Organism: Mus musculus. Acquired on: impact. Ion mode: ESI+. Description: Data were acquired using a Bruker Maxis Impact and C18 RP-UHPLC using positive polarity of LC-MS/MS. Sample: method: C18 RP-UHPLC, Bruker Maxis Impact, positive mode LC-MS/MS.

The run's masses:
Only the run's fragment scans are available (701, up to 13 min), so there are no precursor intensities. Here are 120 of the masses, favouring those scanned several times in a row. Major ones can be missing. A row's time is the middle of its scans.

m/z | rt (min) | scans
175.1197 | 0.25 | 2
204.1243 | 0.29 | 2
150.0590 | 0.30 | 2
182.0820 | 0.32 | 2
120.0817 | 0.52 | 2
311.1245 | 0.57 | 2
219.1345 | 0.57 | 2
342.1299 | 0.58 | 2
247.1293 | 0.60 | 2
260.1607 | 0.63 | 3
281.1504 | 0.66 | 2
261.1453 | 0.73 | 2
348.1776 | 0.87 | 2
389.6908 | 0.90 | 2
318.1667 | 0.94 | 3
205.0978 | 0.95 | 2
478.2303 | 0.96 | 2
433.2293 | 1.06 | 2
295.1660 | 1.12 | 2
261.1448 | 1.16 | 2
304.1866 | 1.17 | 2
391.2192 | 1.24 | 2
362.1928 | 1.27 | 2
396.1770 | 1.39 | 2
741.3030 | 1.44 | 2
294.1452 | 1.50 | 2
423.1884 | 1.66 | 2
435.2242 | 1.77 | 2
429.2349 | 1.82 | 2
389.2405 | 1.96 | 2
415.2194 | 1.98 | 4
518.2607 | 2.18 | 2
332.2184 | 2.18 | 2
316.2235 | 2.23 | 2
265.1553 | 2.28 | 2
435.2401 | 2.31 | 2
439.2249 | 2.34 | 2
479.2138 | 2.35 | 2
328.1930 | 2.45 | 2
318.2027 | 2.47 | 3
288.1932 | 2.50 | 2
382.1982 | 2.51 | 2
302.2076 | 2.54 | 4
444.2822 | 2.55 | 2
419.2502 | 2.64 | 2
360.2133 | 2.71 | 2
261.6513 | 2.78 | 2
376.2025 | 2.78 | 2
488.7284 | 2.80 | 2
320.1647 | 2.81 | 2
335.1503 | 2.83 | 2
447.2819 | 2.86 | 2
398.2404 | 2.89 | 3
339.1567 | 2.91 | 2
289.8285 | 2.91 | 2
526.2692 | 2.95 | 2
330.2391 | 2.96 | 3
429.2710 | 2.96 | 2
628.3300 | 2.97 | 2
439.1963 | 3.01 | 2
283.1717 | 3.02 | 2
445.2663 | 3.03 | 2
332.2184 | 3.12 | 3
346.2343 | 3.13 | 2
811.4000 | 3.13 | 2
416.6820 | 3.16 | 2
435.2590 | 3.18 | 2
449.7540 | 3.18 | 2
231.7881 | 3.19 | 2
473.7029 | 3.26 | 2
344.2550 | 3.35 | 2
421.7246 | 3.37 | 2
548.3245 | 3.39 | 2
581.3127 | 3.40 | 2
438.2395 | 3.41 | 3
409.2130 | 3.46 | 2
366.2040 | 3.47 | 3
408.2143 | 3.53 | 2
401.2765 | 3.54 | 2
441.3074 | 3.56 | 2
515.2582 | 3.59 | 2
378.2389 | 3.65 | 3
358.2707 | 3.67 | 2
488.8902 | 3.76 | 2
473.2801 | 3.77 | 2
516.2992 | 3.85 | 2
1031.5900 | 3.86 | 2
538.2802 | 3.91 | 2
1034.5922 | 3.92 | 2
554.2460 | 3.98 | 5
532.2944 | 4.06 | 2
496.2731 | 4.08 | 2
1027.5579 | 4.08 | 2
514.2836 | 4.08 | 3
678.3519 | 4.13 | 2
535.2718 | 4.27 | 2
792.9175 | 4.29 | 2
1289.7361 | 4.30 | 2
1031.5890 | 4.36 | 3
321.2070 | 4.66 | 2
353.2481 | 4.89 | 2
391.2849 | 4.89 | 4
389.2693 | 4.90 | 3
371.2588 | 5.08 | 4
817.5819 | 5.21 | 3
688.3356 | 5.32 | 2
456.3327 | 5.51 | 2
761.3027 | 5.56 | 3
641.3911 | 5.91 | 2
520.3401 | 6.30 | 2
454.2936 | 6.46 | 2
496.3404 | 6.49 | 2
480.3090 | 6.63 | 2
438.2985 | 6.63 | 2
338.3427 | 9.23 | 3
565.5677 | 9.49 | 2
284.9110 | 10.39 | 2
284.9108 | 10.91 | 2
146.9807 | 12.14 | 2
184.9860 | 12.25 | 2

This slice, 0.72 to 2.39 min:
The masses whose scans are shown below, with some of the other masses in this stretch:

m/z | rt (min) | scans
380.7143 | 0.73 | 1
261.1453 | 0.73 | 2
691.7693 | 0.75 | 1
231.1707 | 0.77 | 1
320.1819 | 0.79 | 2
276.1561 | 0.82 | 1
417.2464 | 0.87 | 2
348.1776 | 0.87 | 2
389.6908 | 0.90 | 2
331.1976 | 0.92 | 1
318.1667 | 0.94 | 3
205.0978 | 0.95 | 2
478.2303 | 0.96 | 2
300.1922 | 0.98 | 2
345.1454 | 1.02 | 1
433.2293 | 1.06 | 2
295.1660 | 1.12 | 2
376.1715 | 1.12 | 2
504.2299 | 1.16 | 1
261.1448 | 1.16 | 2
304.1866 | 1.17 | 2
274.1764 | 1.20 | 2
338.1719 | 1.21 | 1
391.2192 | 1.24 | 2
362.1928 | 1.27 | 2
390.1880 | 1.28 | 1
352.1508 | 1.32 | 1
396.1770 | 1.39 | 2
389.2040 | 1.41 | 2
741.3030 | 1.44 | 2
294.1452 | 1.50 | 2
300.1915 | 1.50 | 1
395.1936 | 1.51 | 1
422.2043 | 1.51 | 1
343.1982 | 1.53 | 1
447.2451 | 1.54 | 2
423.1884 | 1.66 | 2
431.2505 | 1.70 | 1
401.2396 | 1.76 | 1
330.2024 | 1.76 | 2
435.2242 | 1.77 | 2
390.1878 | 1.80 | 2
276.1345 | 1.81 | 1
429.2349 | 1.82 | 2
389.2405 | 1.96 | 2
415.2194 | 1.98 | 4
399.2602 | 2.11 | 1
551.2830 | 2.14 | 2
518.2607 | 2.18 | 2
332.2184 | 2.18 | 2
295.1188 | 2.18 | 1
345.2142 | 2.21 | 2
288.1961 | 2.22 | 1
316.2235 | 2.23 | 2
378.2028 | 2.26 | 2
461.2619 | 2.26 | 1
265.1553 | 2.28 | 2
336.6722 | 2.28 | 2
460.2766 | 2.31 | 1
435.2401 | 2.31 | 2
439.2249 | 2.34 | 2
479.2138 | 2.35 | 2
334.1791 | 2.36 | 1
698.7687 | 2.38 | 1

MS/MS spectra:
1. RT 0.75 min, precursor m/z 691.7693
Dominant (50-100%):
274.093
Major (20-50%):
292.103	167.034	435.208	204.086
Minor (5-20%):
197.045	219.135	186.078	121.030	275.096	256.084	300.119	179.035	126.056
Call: Small ions: 126.056 C6H8NO2+. No confident formula. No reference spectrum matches.

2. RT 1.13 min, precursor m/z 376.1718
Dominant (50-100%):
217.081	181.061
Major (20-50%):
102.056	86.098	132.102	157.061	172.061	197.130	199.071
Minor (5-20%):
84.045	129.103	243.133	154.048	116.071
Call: Ion C15H26N3O8+, likely [M+H]+ of C15H25N3O8; structure open. Class: Polypeptides. A better scan would help confirm this.
Possible structures for C15H25N3O8 [M+H]+ (probability): Asp-Glu-Ile, CCC(C)C(NC(=O)C(CCC(=O)O)NC(=O)C(N)CC(=O)O)C(=O)O (0.06) | Asp-Glu-Leu, CC(C)CC(NC(=O)C(CCC(=O)O)NC(=O)C(N)CC(=O)O)C(=O)O (0.05) | none of these (0.89)
Assigned peaks: 197.130: C10H17N2O2+ (C5H9NO6 lost) | 181.061: C8H9N2O3+ (C7H17NO5 lost) | 172.061: C7H10NO4+ | 157.061: C6H9N2O3+ | 132.102: C6H14NO2+ | 116.071: C5H10NO2+ | 102.056: C4H8NO2+ | 84.045: C4H6NO+

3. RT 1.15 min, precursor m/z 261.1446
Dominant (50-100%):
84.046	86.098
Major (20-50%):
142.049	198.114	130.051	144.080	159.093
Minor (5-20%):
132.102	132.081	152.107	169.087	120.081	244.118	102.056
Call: Composition C11H21N2O5+; not identified further. A better scan would help confirm this.

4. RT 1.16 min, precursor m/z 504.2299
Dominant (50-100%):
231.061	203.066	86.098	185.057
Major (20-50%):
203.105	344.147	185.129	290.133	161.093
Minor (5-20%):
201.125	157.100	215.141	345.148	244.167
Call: Ion C20H34N5O10+, likely [M+H]+ of C20H33N5O10; structure open. Class: Polypeptides.
Possible structures for C20H33N5O10 [M+H]+ (probability): CC(C)CC(NC(=O)C(CC(=O)O)NC(=O)C(N)CC(=O)O)C(=O)NC(C)C(=O)NC(C)C(=O)O (in silico) (0.19) | none of these (0.81)
Assigned peaks: 344.147: C14H22N3O7+ (C6H12N2O3 lost) | 244.167: C11H22N3O3+ | 231.061: C8H11N2O6+ | 203.105: C8H15N2O4+ | 203.066: C7H11N2O5+ | 201.125: C9H17N2O3+ | 185.129: C9H17N2O2+ | 185.057: C7H9N2O4+ | 161.093: C6H13N2O3+

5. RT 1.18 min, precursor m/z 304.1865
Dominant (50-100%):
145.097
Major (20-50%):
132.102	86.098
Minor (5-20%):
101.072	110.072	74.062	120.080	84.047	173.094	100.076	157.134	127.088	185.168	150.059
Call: Ion C13H26N3O5+, likely [M+H]+ of C13H25N3O5; structure open.
Possible structures for C13H25N3O5 [M+H]+ (probability): Thr-Ala-Leu, CC(C)CC(NC(=O)C(C)NC(=O)C(N)C(C)O)C(=O)O (0.10) | Thr-Ala-Ile, CCC(C)C(NC(=O)C(C)NC(=O)C(N)C(C)O)C(=O)O (0.10) | none of these (0.80)
Assigned peaks: 157.134: C8H17N2O+ (C5H9NO4 lost) | 145.097: C6H13N2O2+ (C7H13NO3 lost) | 132.102: C6H14NO2+ (C7H12N2O3 lost) | 127.088: C6H11N2O+ (C7H15NO4 lost) | 110.072: C5H8N3+ (C8H18O5 lost) | 101.072: C4H9N2O+ | 100.076: C5H10NO+ | 86.098: C5H12N+

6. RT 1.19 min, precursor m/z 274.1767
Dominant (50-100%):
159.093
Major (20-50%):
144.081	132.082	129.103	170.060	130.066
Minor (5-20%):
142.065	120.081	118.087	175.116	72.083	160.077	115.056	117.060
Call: Tentative composition C12H24N3O4+.
Assigned peaks: 160.077: C10H10NO+ | 159.093: C10H11N2+ | 144.081: C10H10N+ | 142.065: C10H8N+ | 132.082: C9H10N+ | 130.066: C9H8N+ | 118.087: C5H12NO2+ (C7H12N2O2 lost)

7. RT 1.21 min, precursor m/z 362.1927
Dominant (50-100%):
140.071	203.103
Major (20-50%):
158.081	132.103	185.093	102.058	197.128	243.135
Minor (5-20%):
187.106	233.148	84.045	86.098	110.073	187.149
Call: [M+H]+ of C15H27N3O7; a weak lead is Glu-Thr-Ile, CCC(C)C(NC(=O)C(NC(=O)C(N)CCC(=O)O)C(C)O)C(=O)O or something close to it.
Assigned peaks: 243.135: C11H19N2O4+ (C4H9NO3 lost) | 203.103: C8H15N2O4+ (C7H13NO3 lost) | 187.149: C14H19+ | 185.093: C8H13N2O3+ (C7H15NO4 lost) | 140.071: C7H10NO2+ | 132.103: C6H14NO2+ | 110.073: C5H8N3+ | 86.098: C5H12N+ | 84.045: C4H6NO+

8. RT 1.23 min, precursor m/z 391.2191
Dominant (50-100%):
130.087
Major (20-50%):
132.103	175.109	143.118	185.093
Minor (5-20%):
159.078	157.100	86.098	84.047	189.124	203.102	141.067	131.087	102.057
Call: Tentative composition C16H31N4O7+.
Possible structures for C16H30N4O7 [M+H]+ (probability): CC(C)CC(NC(=O)CNC(=O)C(NC(=O)C(N)C(C)O)C(C)O)C(=O)O (in silico) (0.08) | CCC(C)C(NC(=O)CNC(=O)C(NC(=O)C(N)C(C)O)C(C)O)C(=O)O (in silico) (0.05) | none of these (0.87)
Assigned peaks: 189.124: C8H17N2O3+ | 185.093: C8H13N2O3+ | 175.109: C7H15N2O3+ | 159.078: C6H11N2O3+ | 143.118: C7H15N2O+ | 141.067: C6H9N2O2+ | 132.103: C6H14NO2+ | 131.087: C10H11+ | 130.087: C6H12NO2+

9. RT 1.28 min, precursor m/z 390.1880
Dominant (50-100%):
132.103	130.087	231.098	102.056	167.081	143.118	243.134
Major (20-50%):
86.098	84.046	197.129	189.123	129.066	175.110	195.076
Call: Ion C16H28N3O8+, likely [M+H]+ of C16H27N3O8; structure open.
Possible structures for C16H27N3O8 [M+H]+ (probability): Glu-Glu-Ile, CCC(C)C(NC(=O)C(CCC(=O)O)NC(=O)C(N)CCC(=O)O)C(=O)O (0.07) | Glu-Glu-Leu, CC(C)CC(NC(=O)C(CCC(=O)O)NC(=O)C(N)CCC(=O)O)C(=O)O (0.06) | none of these (0.87)
Assigned peaks: 243.134: C11H19N2O4+ (C5H9NO4 lost) | 231.098: C9H15N2O5+ (C7H13NO3 lost) | 197.129: C10H17N2O2+ (C6H11NO6 lost) | 195.076: C9H11N2O3+ (C7H17NO5 lost) | 167.081: C8H11N2O2+ | 143.118: C7H15N2O+ | 132.103: C6H14NO2+ | 130.087: C6H12NO2+ | 129.066: C5H9N2O2+ | 102.056: C4H8NO2+ | 86.098: C5H12N+ | 84.046: C4H6NO+

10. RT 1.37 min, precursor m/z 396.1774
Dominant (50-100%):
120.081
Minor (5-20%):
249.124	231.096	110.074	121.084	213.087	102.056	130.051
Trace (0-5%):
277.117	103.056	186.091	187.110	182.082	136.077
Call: [M+H]+ of C18H25N3O7; a weak lead is Phe-Glu-Thr, CC(O)C(NC(=O)C(CCC(=O)O)NC(=O)C(N)Cc1ccccc1)C(=O)O or something close to it.
Possible structures for C18H25N3O7 [M+H]+ (probability): Phe-Glu-Thr, CC(O)C(NC(=O)C(CCC(=O)O)NC(=O)C(N)Cc1ccccc1)C(=O)O (0.40) | Glu-Phe-Thr, CC(O)C(NC(=O)C(Cc1ccccc1)NC(=O)C(N)CCC(=O)O)C(=O)O (0.20) | none of these (0.40)
Assigned peaks: 249.124: C13H17N2O3+ (C5H9NO4 lost) | 213.087: C9H13N2O4+ (C9H13NO3 lost) | 130.051: C5H8NO3+ | 102.056: C4H8NO2+

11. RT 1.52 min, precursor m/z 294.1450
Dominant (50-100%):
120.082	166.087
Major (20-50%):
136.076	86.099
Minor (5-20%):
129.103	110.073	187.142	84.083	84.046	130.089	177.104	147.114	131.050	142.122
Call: [M+H]+ of C14H19N3O4; a weak lead is Ala-Gly-Phe, CC(N)C(=O)NCC(=O)NC(Cc1ccccc1)C(=O)O or something close to it.
Possible structures for C14H19N3O4 [M+H]+ (probability): Ala-Gly-Phe, CC(N)C(=O)NCC(=O)NC(Cc1ccccc1)C(=O)O (0.36) | none of these (0.64)
Assigned peaks: 177.104: C10H13N2O+ (C4H7NO3 lost) | 166.087: C9H12NO2+ (C5H8N2O2 lost) | 147.114: C6H15N2O2+ (C8H5NO2 lost) | 131.050: C9H7O+ (C5H13N3O3 lost) | 110.073: C5H8N3+ (C9H12O4 lost)

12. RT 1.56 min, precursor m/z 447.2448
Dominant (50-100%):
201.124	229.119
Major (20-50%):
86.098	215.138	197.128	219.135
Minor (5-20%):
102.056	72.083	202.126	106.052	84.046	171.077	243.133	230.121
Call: Small ions: 171.077 C7H11N2O3+, 102.056 C4H8NO2+. No confident formula. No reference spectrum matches.

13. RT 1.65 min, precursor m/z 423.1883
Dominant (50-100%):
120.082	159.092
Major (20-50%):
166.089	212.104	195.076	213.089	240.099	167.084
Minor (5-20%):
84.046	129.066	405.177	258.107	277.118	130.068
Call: Ion C19H27N4O7+, likely [M+H]+ of C19H26N4O7; structure open.
Possible structures for C19H26N4O7 [M+H]+ (probability): Glu-Gln-Phe, NC(=O)CCC(NC(=O)C(N)CCC(=O)O)C(=O)NC(Cc1ccccc1)C(=O)O (0.15) | Gln-Glu-Phe, NC(=O)CCC(N)C(=O)NC(CCC(=O)O)C(=O)NC(Cc1ccccc1)C(=O)O (0.09) | none of these (0.76)
Assigned peaks: 405.177: C19H25N4O6+ (H2O lost) | 277.118: C14H17N2O4+ (C5H10N2O3 lost) | 240.099: C10H14N3O4+ (C9H13NO3 lost) | 213.089: C9H13N2O4+ | 212.104: C9H14N3O3+ | 159.092: C10H11N2+ | 129.066: C5H9N2O2+

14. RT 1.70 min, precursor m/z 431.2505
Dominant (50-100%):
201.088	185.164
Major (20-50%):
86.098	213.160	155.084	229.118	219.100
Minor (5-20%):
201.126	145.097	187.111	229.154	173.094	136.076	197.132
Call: Composition C19H35N4O7+; not identified further. A better scan would help confirm this.

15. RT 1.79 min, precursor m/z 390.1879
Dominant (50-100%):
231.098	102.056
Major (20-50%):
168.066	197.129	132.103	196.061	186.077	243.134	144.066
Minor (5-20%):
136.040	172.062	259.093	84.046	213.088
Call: Ion C16H28N3O8+, likely [M+H]+ of C16H27N3O8; structure open.
Assigned peaks: 259.093: C10H15N2O6+ (C6H13NO2 lost) | 243.134: C11H19N2O4+ (C5H9NO4 lost) | 231.098: C9H15N2O5+ (C7H13NO3 lost) | 213.088: C9H13N2O4+ (C7H15NO4 lost) | 197.129: C10H17N2O2+ (C6H11NO6 lost) | 196.061: C9H10NO4+ (C7H18N2O4 lost) | 186.077: C8H12NO4+ | 172.062: C7H10NO4+ | 168.066: C8H10NO3+ | 144.066: C6H10NO3+ | 136.040: C7H6NO2+ | 132.103: C6H14NO2+ | 102.056: C4H8NO2+

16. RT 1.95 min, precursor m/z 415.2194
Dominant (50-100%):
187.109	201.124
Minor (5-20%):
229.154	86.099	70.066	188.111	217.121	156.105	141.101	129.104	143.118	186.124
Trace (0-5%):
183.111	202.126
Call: Ion C18H31N4O7+, likely [M+H]+ of C18H30N4O7; structure open. A better scan would help confirm this.
Assigned peaks: 217.121: C12H15N3O+• | 201.124: C9H17N2O3+ | 187.109: C8H15N2O3+ | 186.124: C8H16N3O2+ | 143.118: C7H15N2O+ | 70.066: C4H8N+

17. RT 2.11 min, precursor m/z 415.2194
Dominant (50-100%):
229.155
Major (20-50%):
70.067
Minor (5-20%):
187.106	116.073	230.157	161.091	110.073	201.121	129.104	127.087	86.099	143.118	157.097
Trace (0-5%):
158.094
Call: Ion C18H31N4O7+, likely [M+H]+ of C18H30N4O7; structure open. A better scan would help confirm this.
Assigned peaks: 229.155: C11H21N2O3+ (C7H10N2O4 lost) | 143.118: C7H15N2O+ | 127.087: C6H11N2O+

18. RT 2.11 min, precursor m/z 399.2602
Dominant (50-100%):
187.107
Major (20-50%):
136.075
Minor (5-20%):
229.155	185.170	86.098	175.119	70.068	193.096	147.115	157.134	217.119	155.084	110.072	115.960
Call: Tentative composition C19H35N4O5+.

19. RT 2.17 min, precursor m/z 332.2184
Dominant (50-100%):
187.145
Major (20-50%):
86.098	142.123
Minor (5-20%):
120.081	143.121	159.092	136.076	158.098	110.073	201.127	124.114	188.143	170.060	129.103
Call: Ion C15H30N3O5+, likely [M+H]+ of C15H29N3O5; structure open.
Possible structures for C15H29N3O5 [M+H]+ (probability): Thr-Ile-Val, CCC(C)C(NC(=O)C(N)C(C)O)C(=O)NC(C(=O)O)C(C)C (0.10) | Thr-Leu-Val, CC(C)CC(NC(=O)C(N)C(C)O)C(=O)NC(C(=O)O)C(C)C (0.05) | none of these (0.85)
Assigned peaks: 187.145: C9H19N2O2+ (C6H11NO3 lost) | 170.060: C11H8NO+ | 159.092: C10H11N2+ | 158.098: C11H12N+ | 142.123: C8H16NO+ (C7H14N2O4 lost) | 110.073: C5H8N3+

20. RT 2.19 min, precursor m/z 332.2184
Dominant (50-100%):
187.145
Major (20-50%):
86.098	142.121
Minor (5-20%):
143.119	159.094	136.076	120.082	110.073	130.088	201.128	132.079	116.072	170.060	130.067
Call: Ion C15H30N3O5+, likely [M+H]+ of C15H29N3O5; structure open. A better scan would help confirm this.
Possible structures for C15H29N3O5 [M+H]+ (probability): Thr-Ile-Val, CCC(C)C(NC(=O)C(N)C(C)O)C(=O)NC(C(=O)O)C(C)C (0.09) | Thr-Leu-Val, CC(C)CC(NC(=O)C(N)C(C)O)C(=O)NC(C(=O)O)C(C)C (0.04) | none of these (0.87)
Assigned peaks: 201.128: C14H17O+ | 187.145: C9H19N2O2+ (C6H11NO3 lost) | 170.060: C11H8NO+ | 143.119: C7H15N2O+ (C8H15NO4 lost) | 130.088: C6H12NO2+ | 116.072: C5H10NO2+ | 110.073: C5H8N3+

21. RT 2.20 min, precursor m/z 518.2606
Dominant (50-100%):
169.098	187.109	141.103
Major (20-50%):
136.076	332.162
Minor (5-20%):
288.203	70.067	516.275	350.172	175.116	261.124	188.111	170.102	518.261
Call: Ion C25H36N5O7+, likely [M+H]+ of C25H35N5O7; structure open. Class: Polypeptides.
Possible structures for C25H35N5O7 [M+H]+ (probability): CC(N)C(=O)N1CCCC1C(=O)NC(Cc1ccc(O)cc1)C(=O)N1CCCC1C(=O)NC(C)C(=O)O (in silico) (0.08) | CC(NC(=O)C1CCCN1C(=O)C(C)NC(=O)C1CCCN1C(=O)C(N)Cc1ccc(O)cc1)C(=O)O (in silico) (0.03) | none of these (0.89)
Assigned peaks: 518.261: C25H36N5O7+ precursor | 350.172: C17H24N3O5+ (C8H12N2O2 lost) | 332.162: C17H22N3O4+ (C8H14N2O3 lost) | 261.124: C14H17N2O3+ | 187.109: C8H15N2O3+ | 169.098: C8H13N2O2+ | 141.103: C7H13N2O+

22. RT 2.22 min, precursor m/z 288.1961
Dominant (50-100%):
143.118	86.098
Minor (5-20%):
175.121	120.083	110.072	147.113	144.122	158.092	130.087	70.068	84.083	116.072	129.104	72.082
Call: Small ions: 130.087 C6H12NO2+, 116.072 C5H10NO2+, 72.082 C4H10N+. No confident formula. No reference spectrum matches.

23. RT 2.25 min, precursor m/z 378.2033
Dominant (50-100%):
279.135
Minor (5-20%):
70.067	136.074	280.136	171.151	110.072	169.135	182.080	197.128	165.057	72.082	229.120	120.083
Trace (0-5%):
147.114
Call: [M+H]+ of C19H27N3O5; a weak lead is Val-Pro-Tyr, CC(C)C(N)C(=O)N1CCCC1C(=O)NC(Cc1ccc(O)cc1)C(=O)O or something close to it. Class: Carboxylic acids and derivatives.
Assigned peaks: 279.135: C14H19N2O4+ (C5H9NO lost) | 229.120: C10H17N2O4+ (C9H11NO lost) | 169.135: C9H17N2O+ | 147.114: C6H15N2O2+ | 110.072: C5H8N3+ | 72.082: C4H10N+

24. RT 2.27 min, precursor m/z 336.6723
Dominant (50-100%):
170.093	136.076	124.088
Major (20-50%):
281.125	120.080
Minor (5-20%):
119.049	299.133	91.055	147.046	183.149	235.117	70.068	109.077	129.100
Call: Small ions: 109.077 C6H9N2+, 91.055 C7H7+. No confident formula. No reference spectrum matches.

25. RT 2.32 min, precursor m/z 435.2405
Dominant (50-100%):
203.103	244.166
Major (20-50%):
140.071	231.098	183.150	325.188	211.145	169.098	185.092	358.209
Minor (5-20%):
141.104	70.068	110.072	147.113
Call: Reads as magnesium adduct ion (MgC15H38N3O8Na+).

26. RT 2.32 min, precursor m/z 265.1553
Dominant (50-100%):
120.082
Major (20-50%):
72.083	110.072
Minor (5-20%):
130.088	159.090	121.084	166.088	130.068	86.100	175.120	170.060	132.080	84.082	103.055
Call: [M+H]+ of C14H20N2O3; a weak lead is Phenamide, CC(C)(N)CC(=O)NC(Cc1ccccc1)C(=O)O or something close to it. Class: Carboxylic acids and derivatives. A better scan would help confirm this.
Assigned peaks: 170.060: C11H8NO+ | 166.088: C9H12NO2+ (C5H9NO lost) | 130.088: C6H12NO2+ (C8H9NO lost) | 103.055: C8H7+ (C6H14N2O3 lost)

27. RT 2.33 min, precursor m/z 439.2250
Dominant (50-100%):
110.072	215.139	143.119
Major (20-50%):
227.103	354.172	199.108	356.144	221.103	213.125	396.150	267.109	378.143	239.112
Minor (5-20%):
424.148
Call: Small ions: 143.119 C7H15N2O+. No confident formula. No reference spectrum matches.

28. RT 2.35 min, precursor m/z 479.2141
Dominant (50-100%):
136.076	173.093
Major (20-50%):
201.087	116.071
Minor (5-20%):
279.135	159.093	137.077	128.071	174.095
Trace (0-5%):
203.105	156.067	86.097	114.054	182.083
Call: Ion C22H31N4O8+, likely [M+H]+ of C22H30N4O8; structure open.
Assigned peaks: 279.135: C14H19N2O4+ | 201.087: C8H13N2O4+ | 173.093: C7H13N2O3+ | 159.093: C10H11N2+ | 156.067: C7H10NO3+ | 128.071: C6H10NO2+ | 116.071: C5H10NO2+ | 86.097: C5H12N+

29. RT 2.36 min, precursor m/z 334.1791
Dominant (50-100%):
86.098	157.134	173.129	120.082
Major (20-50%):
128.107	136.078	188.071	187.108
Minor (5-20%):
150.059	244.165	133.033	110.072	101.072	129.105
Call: Ion C14H28N3O4S+, likely [M+H]+ of C14H27N3O4S; structure open.
Assigned peaks: 187.108: C8H15N2O3+ (C6H13NOS lost) | 173.129: C8H17N2O2+ (C6H11NO2S lost) | 157.134: C8H17N2O+ (C6H11NO3S lost) | 150.059: C5H12NO2S+ (C9H16N2O2 lost) | 133.033: C5H9O2S+ | 128.107: C7H14NO+ | 110.072: C5H8N3+ | 101.072: C4H9N2O+

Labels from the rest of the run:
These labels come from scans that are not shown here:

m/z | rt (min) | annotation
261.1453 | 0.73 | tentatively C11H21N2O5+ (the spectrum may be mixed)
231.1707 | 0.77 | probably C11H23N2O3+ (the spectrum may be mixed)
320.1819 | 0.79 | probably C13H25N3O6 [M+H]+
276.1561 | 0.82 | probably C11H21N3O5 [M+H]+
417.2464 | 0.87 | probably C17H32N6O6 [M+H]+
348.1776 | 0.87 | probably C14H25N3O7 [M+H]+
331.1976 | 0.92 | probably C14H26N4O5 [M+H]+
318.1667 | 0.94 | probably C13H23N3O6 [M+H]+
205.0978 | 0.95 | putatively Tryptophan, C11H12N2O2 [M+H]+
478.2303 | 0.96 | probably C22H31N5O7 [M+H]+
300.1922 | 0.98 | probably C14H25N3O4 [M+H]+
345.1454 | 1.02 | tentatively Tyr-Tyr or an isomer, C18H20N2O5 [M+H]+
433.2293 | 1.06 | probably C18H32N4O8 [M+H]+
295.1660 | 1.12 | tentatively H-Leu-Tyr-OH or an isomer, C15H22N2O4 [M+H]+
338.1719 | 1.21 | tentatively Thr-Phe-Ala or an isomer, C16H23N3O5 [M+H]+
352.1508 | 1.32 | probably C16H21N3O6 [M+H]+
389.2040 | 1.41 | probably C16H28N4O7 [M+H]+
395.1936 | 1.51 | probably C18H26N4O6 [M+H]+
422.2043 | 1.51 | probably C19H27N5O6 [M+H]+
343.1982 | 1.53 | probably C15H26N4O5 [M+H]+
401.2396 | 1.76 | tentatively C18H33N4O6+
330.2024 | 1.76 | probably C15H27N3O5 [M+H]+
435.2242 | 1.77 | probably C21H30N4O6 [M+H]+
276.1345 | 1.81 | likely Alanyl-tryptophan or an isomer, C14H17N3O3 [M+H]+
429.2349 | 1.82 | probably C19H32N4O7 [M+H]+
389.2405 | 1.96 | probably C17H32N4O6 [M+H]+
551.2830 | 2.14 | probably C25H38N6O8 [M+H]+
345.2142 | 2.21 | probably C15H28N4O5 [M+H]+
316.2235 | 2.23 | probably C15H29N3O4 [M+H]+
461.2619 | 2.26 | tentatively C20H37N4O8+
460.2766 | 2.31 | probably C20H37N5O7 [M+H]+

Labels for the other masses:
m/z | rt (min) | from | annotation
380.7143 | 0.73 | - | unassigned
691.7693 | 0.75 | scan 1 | unassigned
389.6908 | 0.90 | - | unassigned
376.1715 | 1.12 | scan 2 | probably C15H25N3O8 [M+H]+
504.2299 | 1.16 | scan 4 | probably C20H33N5O10 [M+H]+
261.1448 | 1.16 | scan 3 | probably C11H21N2O5+
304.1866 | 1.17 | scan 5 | probably C13H25N3O5 [M+H]+
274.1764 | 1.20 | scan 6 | tentatively C12H24N3O4+
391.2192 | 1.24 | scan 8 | tentatively C16H31N4O7+
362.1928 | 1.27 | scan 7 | tentatively Glu-Thr-Ile or an isomer, C15H27N3O7 [M+H]+
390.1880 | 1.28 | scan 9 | probably C16H27N3O8 [M+H]+
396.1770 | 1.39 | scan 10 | tentatively Phe-Glu-Thr or an isomer, C18H25N3O7 [M+H]+
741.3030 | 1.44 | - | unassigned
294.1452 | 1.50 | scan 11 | tentatively Ala-Gly-Phe or an isomer, C14H19N3O4 [M+H]+
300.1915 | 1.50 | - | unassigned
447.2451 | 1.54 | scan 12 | unassigned
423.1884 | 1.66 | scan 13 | probably C19H26N4O7 [M+H]+
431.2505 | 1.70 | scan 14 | probably C19H35N4O7+
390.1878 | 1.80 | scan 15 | probably C16H27N3O8 [M+H]+
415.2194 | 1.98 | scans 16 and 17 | probably C18H30N4O7 [M+H]+
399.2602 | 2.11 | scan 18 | tentatively C19H35N4O5+
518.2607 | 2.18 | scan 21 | probably C25H35N5O7 [M+H]+
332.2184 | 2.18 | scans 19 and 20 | probably C15H29N3O5 [M+H]+
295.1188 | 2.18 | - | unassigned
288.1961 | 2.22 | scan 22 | unassigned
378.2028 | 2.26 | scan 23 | tentatively Val-Pro-Tyr or an isomer, C19H27N3O5 [M+H]+
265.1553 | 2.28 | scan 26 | tentatively Phenamide or an isomer, C14H20N2O3 [M+H]+
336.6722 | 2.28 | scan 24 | unassigned
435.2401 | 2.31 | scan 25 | probably a magnesium adduct ion
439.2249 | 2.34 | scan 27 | unassigned
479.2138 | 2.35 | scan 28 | probably C22H30N4O8 [M+H]+
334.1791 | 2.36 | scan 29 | probably C14H27N3O4S [M+H]+
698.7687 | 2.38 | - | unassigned